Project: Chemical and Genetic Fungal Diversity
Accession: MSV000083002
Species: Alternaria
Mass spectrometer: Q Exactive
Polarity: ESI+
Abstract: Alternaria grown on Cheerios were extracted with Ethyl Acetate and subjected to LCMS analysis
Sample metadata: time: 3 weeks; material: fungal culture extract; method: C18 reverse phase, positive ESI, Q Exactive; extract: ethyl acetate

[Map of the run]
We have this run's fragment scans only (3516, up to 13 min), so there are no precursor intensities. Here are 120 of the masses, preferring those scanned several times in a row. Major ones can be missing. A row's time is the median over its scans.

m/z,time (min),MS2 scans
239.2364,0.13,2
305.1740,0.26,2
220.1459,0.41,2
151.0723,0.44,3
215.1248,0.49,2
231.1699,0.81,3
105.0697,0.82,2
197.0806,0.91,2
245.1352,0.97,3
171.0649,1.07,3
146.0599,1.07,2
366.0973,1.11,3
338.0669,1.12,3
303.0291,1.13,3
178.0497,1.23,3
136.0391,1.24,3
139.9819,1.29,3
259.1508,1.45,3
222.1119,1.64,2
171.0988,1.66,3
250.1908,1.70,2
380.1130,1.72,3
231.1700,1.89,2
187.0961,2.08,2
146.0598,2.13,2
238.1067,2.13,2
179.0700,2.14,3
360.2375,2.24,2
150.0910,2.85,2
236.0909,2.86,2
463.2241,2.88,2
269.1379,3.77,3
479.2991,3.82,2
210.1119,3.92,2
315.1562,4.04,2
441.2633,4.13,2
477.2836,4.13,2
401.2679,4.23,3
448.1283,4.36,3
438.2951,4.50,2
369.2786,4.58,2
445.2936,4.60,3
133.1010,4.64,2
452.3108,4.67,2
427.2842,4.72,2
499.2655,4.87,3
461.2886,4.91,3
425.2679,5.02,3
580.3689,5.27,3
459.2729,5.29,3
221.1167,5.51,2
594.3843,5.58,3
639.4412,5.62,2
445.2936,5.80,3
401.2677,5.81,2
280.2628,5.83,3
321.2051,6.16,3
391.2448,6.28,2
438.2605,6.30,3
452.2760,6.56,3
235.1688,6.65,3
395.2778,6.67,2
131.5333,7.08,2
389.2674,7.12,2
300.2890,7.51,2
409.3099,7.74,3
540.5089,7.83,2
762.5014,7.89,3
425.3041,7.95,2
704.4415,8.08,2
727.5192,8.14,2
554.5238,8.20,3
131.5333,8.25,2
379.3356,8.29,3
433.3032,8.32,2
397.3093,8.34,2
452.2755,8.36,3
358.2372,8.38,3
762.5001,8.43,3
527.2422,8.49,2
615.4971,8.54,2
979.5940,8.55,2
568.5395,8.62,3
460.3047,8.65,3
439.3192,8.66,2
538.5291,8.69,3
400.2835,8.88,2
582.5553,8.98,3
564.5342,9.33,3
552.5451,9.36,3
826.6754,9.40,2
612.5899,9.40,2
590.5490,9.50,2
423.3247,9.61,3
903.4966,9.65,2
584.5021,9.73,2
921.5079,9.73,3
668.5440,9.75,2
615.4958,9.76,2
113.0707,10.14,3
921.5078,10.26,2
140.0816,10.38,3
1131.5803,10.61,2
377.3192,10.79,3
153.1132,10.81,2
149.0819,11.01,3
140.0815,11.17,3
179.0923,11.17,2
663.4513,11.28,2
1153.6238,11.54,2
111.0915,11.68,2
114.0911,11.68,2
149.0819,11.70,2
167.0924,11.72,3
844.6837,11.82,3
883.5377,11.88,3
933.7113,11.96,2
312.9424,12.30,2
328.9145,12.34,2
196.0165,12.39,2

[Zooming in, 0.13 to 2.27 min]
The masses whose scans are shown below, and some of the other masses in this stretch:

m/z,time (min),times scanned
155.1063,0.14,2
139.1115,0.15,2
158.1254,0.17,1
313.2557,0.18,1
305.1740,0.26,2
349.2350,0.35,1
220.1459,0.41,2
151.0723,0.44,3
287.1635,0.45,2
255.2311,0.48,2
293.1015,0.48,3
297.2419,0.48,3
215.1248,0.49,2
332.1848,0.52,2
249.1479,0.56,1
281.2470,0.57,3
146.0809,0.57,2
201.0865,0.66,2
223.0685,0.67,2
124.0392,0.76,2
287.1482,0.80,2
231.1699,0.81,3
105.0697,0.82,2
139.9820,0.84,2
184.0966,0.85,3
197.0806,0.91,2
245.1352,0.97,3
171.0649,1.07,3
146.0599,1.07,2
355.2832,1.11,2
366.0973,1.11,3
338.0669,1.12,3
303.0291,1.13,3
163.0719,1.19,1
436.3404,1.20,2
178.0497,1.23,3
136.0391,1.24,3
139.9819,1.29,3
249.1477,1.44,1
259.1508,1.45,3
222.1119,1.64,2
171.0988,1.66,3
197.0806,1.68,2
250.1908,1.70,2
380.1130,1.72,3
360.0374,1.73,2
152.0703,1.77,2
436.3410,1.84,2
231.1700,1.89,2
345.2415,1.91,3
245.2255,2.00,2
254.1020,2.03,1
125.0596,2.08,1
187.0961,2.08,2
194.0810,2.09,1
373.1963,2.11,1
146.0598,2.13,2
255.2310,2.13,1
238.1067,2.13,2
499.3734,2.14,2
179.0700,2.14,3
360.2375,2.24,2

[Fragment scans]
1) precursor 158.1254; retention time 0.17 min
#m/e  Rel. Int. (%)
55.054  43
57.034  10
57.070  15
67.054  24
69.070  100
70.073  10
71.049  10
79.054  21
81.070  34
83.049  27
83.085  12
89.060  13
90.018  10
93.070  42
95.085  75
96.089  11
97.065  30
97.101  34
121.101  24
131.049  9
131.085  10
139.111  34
Likely formula C9H16O2 ([M+H]+, ion C9H17O2+). Likely class: Lactones. The selected precursor is its M+1 isotope peak.

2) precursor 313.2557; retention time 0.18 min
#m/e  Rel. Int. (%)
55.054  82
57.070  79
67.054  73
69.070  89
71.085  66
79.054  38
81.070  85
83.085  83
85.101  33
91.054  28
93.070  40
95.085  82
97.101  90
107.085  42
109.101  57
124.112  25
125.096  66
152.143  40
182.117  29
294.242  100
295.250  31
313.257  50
Fragments with one fitting formula: 125.096 C8H13O+, 109.101 C8H13+, 107.085 C8H11+, 97.101 C7H13+, 95.085 C7H11+, 93.070 C7H9+, 91.054 C7H7+, 85.101 C6H13+, 83.085 C6H11+, 81.070 C6H9+, 79.054 C6H7+, 71.085 C5H11+, 69.070 C5H9+, 67.054 C5H7+, 57.070 C4H9+, 55.054 C4H7+. No confident formula. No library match.

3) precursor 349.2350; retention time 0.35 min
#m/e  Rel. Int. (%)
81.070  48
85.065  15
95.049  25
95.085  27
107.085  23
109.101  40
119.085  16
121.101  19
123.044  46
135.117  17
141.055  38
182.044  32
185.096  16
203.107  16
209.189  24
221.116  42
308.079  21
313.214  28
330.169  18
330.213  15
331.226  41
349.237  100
Likely formula C21H32O4 ([M+H]+, ion C21H33O4+).
Peak assignments:
349.237 C21H33O4+ (precursor)
331.226 C21H31O3+ (loss of H2O)
221.116 C13H17O3+ (loss of C8H16O)
209.189 C14H25O+ (loss of C7H8O3)
203.107 C13H15O2+ (loss of C8H18O2)
185.096 C13H13O+
141.055 C7H9O3+
135.117 C10H15+
123.044 C7H7O2+
119.085 C9H11+
109.101 C8H13+
107.085 C8H11+
95.085 C7H11+
95.049 C6H7O+
85.065 C5H9O+
81.070 C6H9+

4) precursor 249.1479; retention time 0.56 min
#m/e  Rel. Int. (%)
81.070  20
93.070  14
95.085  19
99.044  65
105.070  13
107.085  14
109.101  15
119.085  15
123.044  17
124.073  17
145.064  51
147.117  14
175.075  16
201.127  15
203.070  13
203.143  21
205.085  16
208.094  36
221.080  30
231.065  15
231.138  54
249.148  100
Ion formula C15H21O3+; adduct and structure open.
Peak assignments:
249.148 C15H21O3+ (precursor)
231.138 C15H19O2+ (loss of H2O)
205.085 C12H13O3+ (loss of C3H8)
203.143 C14H19O+ (loss of CH2O2)
201.127 C14H17O+ (loss of CH4O2)
175.075 C11H11O2+ (loss of C4H10O)
147.117 C11H15+ (loss of C4H6O3)
145.064 C10H9O+ (loss of C5H12O2)
123.044 C7H7O2+ (loss of C8H14O)
119.085 C9H11+ (loss of C6H10O3)
109.101 C8H13+ (loss of C7H8O3)
107.085 C8H11+ (loss of C7H10O3)
105.070 C8H9+ (loss of C7H12O3)
99.044 C5H7O2+ (loss of C10H14O)
95.085 C7H11+ (loss of C8H10O3)
93.070 C7H9+ (loss of C8H12O3)
81.070 C6H9+ (loss of C9H12O3)

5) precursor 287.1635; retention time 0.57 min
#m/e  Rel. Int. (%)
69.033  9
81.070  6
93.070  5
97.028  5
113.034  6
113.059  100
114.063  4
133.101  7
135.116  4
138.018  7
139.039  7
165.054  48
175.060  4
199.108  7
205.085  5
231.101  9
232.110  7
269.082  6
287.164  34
Ion formula C18H23O3+; adduct and structure open.
Peak assignments:
287.164 C18H23O3+ (precursor)
231.101 C14H15O3+ (loss of C4H8)
205.085 C12H13O3+ (loss of C6H10)
165.054 C9H9O3+ (loss of C9H14)
139.039 C7H7O3+ (loss of C11H16)
135.116 C10H15+ (loss of C8H8O3)
133.101 C10H13+ (loss of C8H10O3)
113.059 C6H9O2+ (loss of C12H14O)
97.028 C5H5O2+ (loss of C13H18O)
93.070 C7H9+ (loss of C11H14O3)
81.070 C6H9+
69.033 C4H5O+

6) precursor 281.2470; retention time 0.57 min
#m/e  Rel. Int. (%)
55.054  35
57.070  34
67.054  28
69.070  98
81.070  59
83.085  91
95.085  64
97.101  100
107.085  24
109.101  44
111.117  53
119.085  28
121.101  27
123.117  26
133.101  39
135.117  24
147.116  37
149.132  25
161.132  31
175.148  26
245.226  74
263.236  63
Ion formula C18H33O2+; adduct and structure open. Likely class: Fatty Acyls.
Peak assignments:
263.236 C18H31O+ (loss of H2O)
245.226 C18H29+ (loss of 2 H2O)
149.132 C11H17+ (loss of C7H16O2)
147.116 C11H15+
135.117 C10H15+ (loss of C8H18O2)
133.101 C10H13+
123.117 C9H15+ (loss of C9H18O2)
119.085 C9H11+
111.117 C8H15+ (loss of C10H18O2)
109.101 C8H13+ (loss of C10H20O2)
107.085 C8H11+ (loss of C10H22O2)
97.101 C7H13+ (loss of C11H20O2)
95.085 C7H11+ (loss of C11H22O2)
83.085 C6H11+ (loss of C12H22O2)
81.070 C6H9+
69.070 C5H9+
67.054 C5H7+
57.070 C4H9+
55.054 C4H7+

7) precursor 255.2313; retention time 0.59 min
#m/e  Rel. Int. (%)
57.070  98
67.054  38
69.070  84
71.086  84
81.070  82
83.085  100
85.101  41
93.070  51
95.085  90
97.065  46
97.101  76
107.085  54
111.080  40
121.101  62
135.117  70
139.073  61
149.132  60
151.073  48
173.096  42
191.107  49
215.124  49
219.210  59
Ion formula C16H31O2+; adduct and structure open. Likely class: Fatty Acyls.
Peak assignments:
219.210 C16H27+ (loss of 2 H2O)
135.117 C10H15+
111.080 C7H11O+ (loss of C9H20O)
107.085 C8H11+
97.101 C7H13+ (loss of C9H18O2)
97.065 C6H9O+ (loss of C10H22O)
95.085 C7H11+ (loss of C9H20O2)
93.070 C7H9+
85.101 C6H13+ (loss of C10H18O2)
83.085 C6H11+ (loss of C10H20O2)
81.070 C6H9+ (loss of C10H22O2)
71.086 C5H11+ (loss of C11H20O2)
69.070 C5H9+ (loss of C11H22O2)
67.054 C5H7+ (loss of C11H24O2)
57.070 C4H9+ (loss of C12H22O2)

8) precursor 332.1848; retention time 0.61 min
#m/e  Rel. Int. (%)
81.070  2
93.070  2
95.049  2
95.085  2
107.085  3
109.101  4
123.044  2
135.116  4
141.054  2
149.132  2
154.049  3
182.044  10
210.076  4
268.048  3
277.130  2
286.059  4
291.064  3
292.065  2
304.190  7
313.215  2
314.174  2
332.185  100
Ion formula C19H26NO4+; adduct and structure open.
Peak assignments:
332.185 C19H26NO4+ (precursor)
314.174 C19H24NO3+ (loss of H2O)
304.190 C18H26NO3+ (loss of CO)
277.130 C15H19NO4+•
210.076 C10H12NO4+ (loss of C9H14)
182.044 C8H8NO4+ (loss of C11H18)
154.049 C7H8NO3+ (loss of C12H18O)
149.132 C11H17+ (loss of C8H9NO4)
141.054 C7H9O3+ (loss of C12H17NO)
135.116 C10H15+ (loss of C9H11NO4)
123.044 C7H7O2+
109.101 C8H13+
107.085 C8H11+
95.085 C7H11+
95.049 C6H7O+
93.070 C7H9+
81.070 C6H9+

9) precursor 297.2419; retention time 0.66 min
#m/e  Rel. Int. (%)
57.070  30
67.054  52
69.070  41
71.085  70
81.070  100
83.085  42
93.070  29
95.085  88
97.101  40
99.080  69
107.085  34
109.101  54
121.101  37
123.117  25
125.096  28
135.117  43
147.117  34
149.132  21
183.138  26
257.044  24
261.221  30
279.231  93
Ion formula C18H33O3+; adduct and structure open.
Peak assignments:
279.231 C18H31O2+ (loss of H2O)
261.221 C18H29O+ (loss of 2 H2O)
183.138 C11H19O2+ (loss of C7H14O)
149.132 C11H17+ (loss of C7H16O3)
147.117 C11H15+
135.117 C10H15+ (loss of C8H18O3)
125.096 C8H13O+ (loss of C10H20O2)
123.117 C9H15+ (loss of C9H18O3)
109.101 C8H13+ (loss of C10H20O3)
107.085 C8H11+ (loss of C10H22O3)
99.080 C6H11O+ (loss of C12H22O2)
97.101 C7H13+
95.085 C7H11+
93.070 C7H9+
83.085 C6H11+
81.070 C6H9+
71.085 C5H11+
69.070 C5H9+
67.054 C5H7+
57.070 C4H9+

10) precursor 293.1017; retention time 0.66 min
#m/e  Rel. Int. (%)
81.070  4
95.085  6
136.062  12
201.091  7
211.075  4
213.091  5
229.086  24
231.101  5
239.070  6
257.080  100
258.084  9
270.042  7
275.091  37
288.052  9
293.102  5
Tentative: Altenuene (C15H16O6, [M+H]+), CC12CC(O)C(O)C=C1c1cc(OC)cc(O)c1C(=O)O2, or a close isomer.
Peak assignments:
293.102 C15H17O6+ (precursor)
275.091 C15H15O5+ (loss of H2O)
257.080 C15H13O4+ (loss of 2 H2O)
239.070 C15H11O3+ (loss of 3 H2O)
231.101 C14H15O3+ (loss of CH2O3)
229.086 C14H13O3+ (loss of CH2O2 + H2O)
213.091 C14H13O2+ (loss of CH4O4)
211.075 C14H11O2+
201.091 C13H13O2+ (loss of C2H4O4)

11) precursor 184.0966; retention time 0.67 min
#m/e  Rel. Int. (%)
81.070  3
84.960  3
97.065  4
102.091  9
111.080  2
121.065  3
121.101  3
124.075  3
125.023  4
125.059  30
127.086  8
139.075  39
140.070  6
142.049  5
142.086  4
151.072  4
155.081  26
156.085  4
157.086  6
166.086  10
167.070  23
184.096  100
Ion formula C9H14NO3+; adduct and structure open.
Peak assignments:
184.096 C9H14NO3+ (precursor)
167.070 C9H11O3+ (loss of NH3)
166.086 C9H12NO2+ (loss of H2O)
142.086 C7H12NO2+ (loss of C2H2O)
142.049 C6H8NO3+ (loss of C3H6)
140.070 C7H10NO2+ (loss of C2H4O)
139.075 C8H11O2+ (loss of CH3NO)
125.059 C7H9O2+ (loss of C2H5NO)
125.023 C6H5O3+ (loss of C3H9N)
124.075 C7H10NO+ (loss of C2H4O2)
121.065 C8H9O+ (loss of CH5NO2)
111.080 C7H11O+ (loss of C2H3NO2)
102.091 C5H12NO+ (loss of C4H2O2)
97.065 C6H9O+ (loss of C3H5NO2)
81.070 C6H9+ (loss of C3H5NO3)

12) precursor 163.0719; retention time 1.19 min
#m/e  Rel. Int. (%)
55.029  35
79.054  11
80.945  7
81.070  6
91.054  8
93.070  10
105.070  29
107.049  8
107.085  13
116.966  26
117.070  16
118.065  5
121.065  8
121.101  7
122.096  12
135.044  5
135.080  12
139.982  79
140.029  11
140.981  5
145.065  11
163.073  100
Fragments with one fitting formula: 121.065 C8H9O+, 118.065 C8H8N+, 107.085 C8H11+, 107.049 C7H7O+, 93.070 C7H9+, 91.054 C7H7+, 81.070 C6H9+, 79.054 C6H7+, 55.029 C2H3N2+. No confident formula. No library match.

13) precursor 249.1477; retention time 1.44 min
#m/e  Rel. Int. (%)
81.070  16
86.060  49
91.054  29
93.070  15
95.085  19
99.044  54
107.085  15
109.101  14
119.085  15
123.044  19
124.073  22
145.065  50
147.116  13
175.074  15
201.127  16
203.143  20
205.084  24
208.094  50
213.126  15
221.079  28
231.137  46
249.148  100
Likely formula C15H20O3 ([M+H]+, ion C15H21O3+).
Peak assignments:
249.148 C15H21O3+ (precursor)
231.137 C15H19O2+ (loss of H2O)
213.126 C15H17O+ (loss of 2 H2O)
203.143 C14H19O+ (loss of CH2O2)
201.127 C14H17O+ (loss of CH4O2)
147.116 C11H15+ (loss of C4H6O3)
145.065 C10H9O+ (loss of C5H12O2)
123.044 C7H7O2+ (loss of C8H14O)
119.085 C9H11+ (loss of C6H10O3)
109.101 C8H13+ (loss of C7H8O3)
107.085 C8H11+ (loss of C7H10O3)
99.044 C5H7O2+ (loss of C10H14O)
95.085 C7H11+ (loss of C8H10O3)
93.070 C7H9+ (loss of C8H12O3)
91.054 C7H7+ (loss of C8H14O3)
81.070 C6H9+ (loss of C9H12O3)

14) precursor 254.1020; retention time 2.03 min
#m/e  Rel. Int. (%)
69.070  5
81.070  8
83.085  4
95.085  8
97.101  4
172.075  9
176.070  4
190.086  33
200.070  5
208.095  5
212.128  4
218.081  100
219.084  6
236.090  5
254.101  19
Ion formula C12H16NO5+; adduct and structure open.
Chance of each structure for C12H15NO5 [M+H]+:
O=Cc1ccc2n1CC1(CC(O)C(O)CO1)OC2 12%
other 88%
Peak assignments:
254.101 C12H16NO5+ (precursor)
236.090 C12H14NO4+ (loss of H2O)
218.081 C12H12NO3+ (loss of 2 H2O)
208.095 C11H14NO3+ (loss of CH2O2)
200.070 C12H10NO2+ (loss of 3 H2O)
190.086 C11H12NO2+ (loss of CH2O2 + H2O)
176.070 C10H10NO2+ (loss of C2H6O3)
172.075 C11H10NO+
97.101 C7H13+ (loss of C5H3NO5)
95.085 C7H11+ (loss of C5H5NO5)
83.085 C6H11+ (loss of C6H5NO5)
81.070 C6H9+ (loss of C6H7NO5)
69.070 C5H9+ (loss of C7H7NO5)

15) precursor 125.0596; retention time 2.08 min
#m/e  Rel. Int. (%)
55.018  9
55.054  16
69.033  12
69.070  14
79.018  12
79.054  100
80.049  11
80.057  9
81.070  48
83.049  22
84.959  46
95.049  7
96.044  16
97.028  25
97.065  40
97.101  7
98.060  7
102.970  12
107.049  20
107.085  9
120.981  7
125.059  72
Likely formula C7H8O2 ([M+H]+, ion C7H9O2+).
Peak assignments:
125.059 C7H9O2+ (precursor)
107.049 C7H7O+ (loss of H2O)
97.065 C6H9O+ (loss of CO)
97.028 C5H5O2+ (loss of C2H4)
95.049 C6H7O+ (loss of CH2O)
83.049 C5H7O+ (loss of C2H2O)
81.070 C6H9+ (loss of CO2)
79.054 C6H7+ (loss of CH2O2)
79.018 C5H3O+ (loss of C2H6O)
69.070 C5H9+ (loss of C2O2)
69.033 C4H5O+ (loss of C3H4O)
55.054 C4H7+ (loss of C3H2O2)
55.018 C3H3O+ (loss of C4H6O)

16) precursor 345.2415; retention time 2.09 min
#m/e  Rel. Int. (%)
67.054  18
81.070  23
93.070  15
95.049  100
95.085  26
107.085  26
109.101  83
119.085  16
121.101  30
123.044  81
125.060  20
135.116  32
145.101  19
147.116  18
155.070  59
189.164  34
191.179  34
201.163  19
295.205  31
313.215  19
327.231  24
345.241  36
Ion formula C22H33O3+; adduct and structure open. Likely class: Prenol lipids.
Peak assignments:
345.241 C22H33O3+ (precursor)
327.231 C22H31O2+ (loss of H2O)
313.215 C21H29O2+ (loss of CH4O)
295.205 C21H27O+
201.163 C15H21+ (loss of C7H12O3)
191.179 C14H23+ (loss of C8H10O3)
189.164 C14H21+ (loss of C8H12O3)
155.070 C8H11O3+ (loss of C14H22)
147.116 C11H15+ (loss of C11H18O3)
145.101 C11H13+
135.116 C10H15+
125.060 C7H9O2+
123.044 C7H7O2+
119.085 C9H11+
109.101 C8H13+
107.085 C8H11+
95.085 C7H11+
95.049 C6H7O+
93.070 C7H9+
81.070 C6H9+
67.054 C5H7+

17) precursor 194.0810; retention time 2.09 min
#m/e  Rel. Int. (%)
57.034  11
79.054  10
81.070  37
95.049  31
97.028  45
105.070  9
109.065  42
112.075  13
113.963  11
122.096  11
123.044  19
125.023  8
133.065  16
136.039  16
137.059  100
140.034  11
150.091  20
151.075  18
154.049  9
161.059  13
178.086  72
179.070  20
Ion formula C10H12NO3+; adduct and structure open.
Peak assignments:
154.049 C7H8NO3+ (loss of C3H4)
151.075 C9H11O2+ (loss of HNCO)
150.091 C9H12NO+ (loss of CO2)
140.034 C6H6NO3+ (loss of C4H6)
137.059 C8H9O2+ (loss of C2H3NO)
136.039 C7H6NO2+ (loss of C3H6O)
133.065 C9H9O+ (loss of CH3NO2)
125.023 C6H5O3+ (loss of C4H7N)
123.044 C7H7O2+ (loss of C3H5NO)
122.096 C8H12N+ (loss of C2O3)
112.075 C6H10NO+ (loss of C4H2O2)
109.065 C7H9O+ (loss of C3H3NO2)
105.070 C8H9+ (loss of C2H3NO3)
97.028 C5H5O2+ (loss of C5H7NO)
95.049 C6H7O+ (loss of C4H5NO2)
81.070 C6H9+ (loss of C4H3NO3)
79.054 C6H7+ (loss of C4H5NO3)
57.034 C3H5O+ (loss of C7H7NO2)

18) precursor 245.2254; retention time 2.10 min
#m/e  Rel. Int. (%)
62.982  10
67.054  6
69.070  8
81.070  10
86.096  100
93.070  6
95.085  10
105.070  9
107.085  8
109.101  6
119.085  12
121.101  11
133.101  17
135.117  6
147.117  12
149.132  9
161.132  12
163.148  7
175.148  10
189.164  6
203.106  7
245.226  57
Fragments with one fitting formula: 163.148 C12H19+, 161.132 C12H17+, 149.132 C11H17+, 147.117 C11H15+, 135.117 C10H15+, 133.101 C10H13+, 119.085 C9H11+, 109.101 C8H13+, 107.085 C8H11+, 105.070 C8H9+, 95.085 C7H11+, 93.070 C7H9+, 81.070 C6H9+, 69.070 C5H9+, 67.054 C5H7+. No confident formula. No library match.

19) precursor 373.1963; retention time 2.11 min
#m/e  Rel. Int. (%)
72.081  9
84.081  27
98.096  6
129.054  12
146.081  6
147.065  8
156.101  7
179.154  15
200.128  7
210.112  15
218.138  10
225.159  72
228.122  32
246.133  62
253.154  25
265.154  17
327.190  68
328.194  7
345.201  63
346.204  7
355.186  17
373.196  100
Ion formula C17H29N2O7+; adduct and structure open.
Peak assignments:
373.196 C17H29N2O7+ (precursor)
355.186 C17H27N2O6+ (loss of H2O)
345.201 C16H29N2O6+ (loss of CO)
327.190 C16H27N2O5+ (loss of CH2O2)
265.154 C14H21N2O3+ (loss of C3H8O4)
253.154 C13H21N2O3+ (loss of C4H8O4)
246.133 C11H20NO5+ (loss of C6H9NO2)
228.122 C11H18NO4+ (loss of C6H11NO3)
225.159 C12H21N2O2+ (loss of C5H8O5)
218.138 C10H20NO4+ (loss of C7H9NO3)
210.112 C11H16NO3+ (loss of C6H13NO4)
200.128 C10H18NO3+ (loss of C7H11NO4)
179.154 C11H19N2+ (loss of C6H10O7)
156.101 C8H14NO2+
147.065 C6H11O4+
146.081 C6H12NO3+
129.054 C6H9O3+
98.096 C6H12N+
84.081 C5H10N+
72.081 C4H10N+

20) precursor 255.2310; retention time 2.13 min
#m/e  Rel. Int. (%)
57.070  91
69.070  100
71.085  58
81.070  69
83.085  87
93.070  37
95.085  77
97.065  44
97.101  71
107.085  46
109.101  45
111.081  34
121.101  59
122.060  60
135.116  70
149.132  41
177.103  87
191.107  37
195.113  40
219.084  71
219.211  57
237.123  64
Ion formula C16H31O2+; adduct and structure open.
Peak assignments:
219.211 C16H27+ (loss of 2 H2O)
135.116 C10H15+
111.081 C7H11O+ (loss of C9H20O)
109.101 C8H13+ (loss of C8H18O2)
107.085 C8H11+
97.101 C7H13+ (loss of C9H18O2)
97.065 C6H9O+ (loss of C10H22O)
95.085 C7H11+ (loss of C9H20O2)
93.070 C7H9+
83.085 C6H11+ (loss of C10H20O2)
81.070 C6H9+ (loss of C10H22O2)
71.085 C5H11+ (loss of C11H20O2)
69.070 C5H9+ (loss of C11H22O2)
57.070 C4H9+ (loss of C12H22O2)

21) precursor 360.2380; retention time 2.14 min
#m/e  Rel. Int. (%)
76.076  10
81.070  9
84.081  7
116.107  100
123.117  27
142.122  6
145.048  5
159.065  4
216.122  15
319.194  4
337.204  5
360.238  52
Likely formula C18H33NO6 ([M+H]+, ion C18H34NO6+).
Peak assignments:
360.238 C18H34NO6+ (precursor)
216.122 C10H18NO4+ (loss of C8H16O2)
159.065 C7H11O4+
142.122 C8H16NO+
123.117 C9H15+
116.107 C6H14NO+
84.081 C5H10N+
81.070 C6H9+
76.076 C3H10NO+

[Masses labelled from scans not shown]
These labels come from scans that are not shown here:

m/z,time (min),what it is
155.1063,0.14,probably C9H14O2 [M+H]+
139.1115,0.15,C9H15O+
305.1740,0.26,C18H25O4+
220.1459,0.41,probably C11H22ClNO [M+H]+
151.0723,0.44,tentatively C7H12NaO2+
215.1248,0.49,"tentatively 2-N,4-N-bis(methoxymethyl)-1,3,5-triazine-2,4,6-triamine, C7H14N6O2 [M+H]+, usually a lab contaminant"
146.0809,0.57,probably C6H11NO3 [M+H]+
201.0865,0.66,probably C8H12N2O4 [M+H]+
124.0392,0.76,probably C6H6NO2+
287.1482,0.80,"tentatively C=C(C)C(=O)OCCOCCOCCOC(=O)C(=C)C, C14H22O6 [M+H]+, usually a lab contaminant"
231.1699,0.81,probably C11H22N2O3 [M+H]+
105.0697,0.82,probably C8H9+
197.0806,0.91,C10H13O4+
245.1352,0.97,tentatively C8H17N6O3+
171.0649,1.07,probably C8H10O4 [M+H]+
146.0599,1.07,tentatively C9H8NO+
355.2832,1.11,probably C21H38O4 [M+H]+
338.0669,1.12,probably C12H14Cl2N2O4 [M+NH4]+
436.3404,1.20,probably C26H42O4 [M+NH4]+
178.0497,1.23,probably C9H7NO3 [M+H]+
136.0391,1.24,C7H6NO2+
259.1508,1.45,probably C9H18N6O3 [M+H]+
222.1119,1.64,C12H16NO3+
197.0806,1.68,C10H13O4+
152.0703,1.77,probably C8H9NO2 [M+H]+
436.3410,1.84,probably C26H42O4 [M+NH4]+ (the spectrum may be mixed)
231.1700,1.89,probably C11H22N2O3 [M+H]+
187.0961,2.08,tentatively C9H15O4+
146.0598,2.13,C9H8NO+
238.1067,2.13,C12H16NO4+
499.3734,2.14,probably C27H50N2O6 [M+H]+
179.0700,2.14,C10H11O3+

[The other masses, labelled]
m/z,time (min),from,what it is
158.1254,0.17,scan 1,perhaps an isotope peak of C9H17O2+
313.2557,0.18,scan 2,unassigned
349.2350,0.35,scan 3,probably C21H32O4 [M+H]+
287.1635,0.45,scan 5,C18H23O3+
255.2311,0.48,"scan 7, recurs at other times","C16H31O2+ (perhaps background, or a peak's tail)"
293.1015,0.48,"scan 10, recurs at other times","tentatively Altenuene or an isomer, C15H16O6 [M+H]+ (perhaps background, or a peak's tail)"
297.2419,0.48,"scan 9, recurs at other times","C18H33O3+ (perhaps background, or a peak's tail)"
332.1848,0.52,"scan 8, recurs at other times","C19H26NO4+ (perhaps background, or a peak's tail)"
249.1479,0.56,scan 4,C15H21O3+
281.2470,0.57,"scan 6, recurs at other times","C18H33O2+ (perhaps background, or a peak's tail)"
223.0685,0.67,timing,probably [M+Na]+ of the molecule that gives 201.0865 (C8H12N2O4)
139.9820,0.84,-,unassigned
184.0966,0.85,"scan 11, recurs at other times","C9H14NO3+ (perhaps background, or a peak's tail)"
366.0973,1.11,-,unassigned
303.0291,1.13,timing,probably [M+H-H2O]+ of the molecule that gives 338.0669 (C12H14Cl2N2O4)
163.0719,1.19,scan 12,unassigned
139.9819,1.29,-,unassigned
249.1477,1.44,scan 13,probably C15H20O3 [M+H]+
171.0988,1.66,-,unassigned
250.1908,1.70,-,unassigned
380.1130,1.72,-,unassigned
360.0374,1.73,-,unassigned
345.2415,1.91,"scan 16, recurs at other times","C22H33O3+ (perhaps background, or a peak's tail)"
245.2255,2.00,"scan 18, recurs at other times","unassigned (perhaps background, or a peak's tail)"
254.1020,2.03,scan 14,C12H16NO5+
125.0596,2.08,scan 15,probably C7H8O2 [M+H]+
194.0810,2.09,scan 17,C10H12NO3+
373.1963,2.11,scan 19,C17H29N2O7+
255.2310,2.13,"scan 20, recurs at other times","C16H31O2+ (perhaps background, or a peak's tail)"
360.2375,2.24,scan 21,probably C18H33NO6 [M+H]+

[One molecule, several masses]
- At 0.66 min, 2 masses probably come from one molecule, C8H12N2O4: 201.0865 [M+H]+ and 223.0685 [M+Na]+.
- At 1.12 min, 2 masses probably come from one molecule, C12H14Cl2N2O4: 338.0669 [M+NH4]+ and 303.0291 [M+H-H2O]+.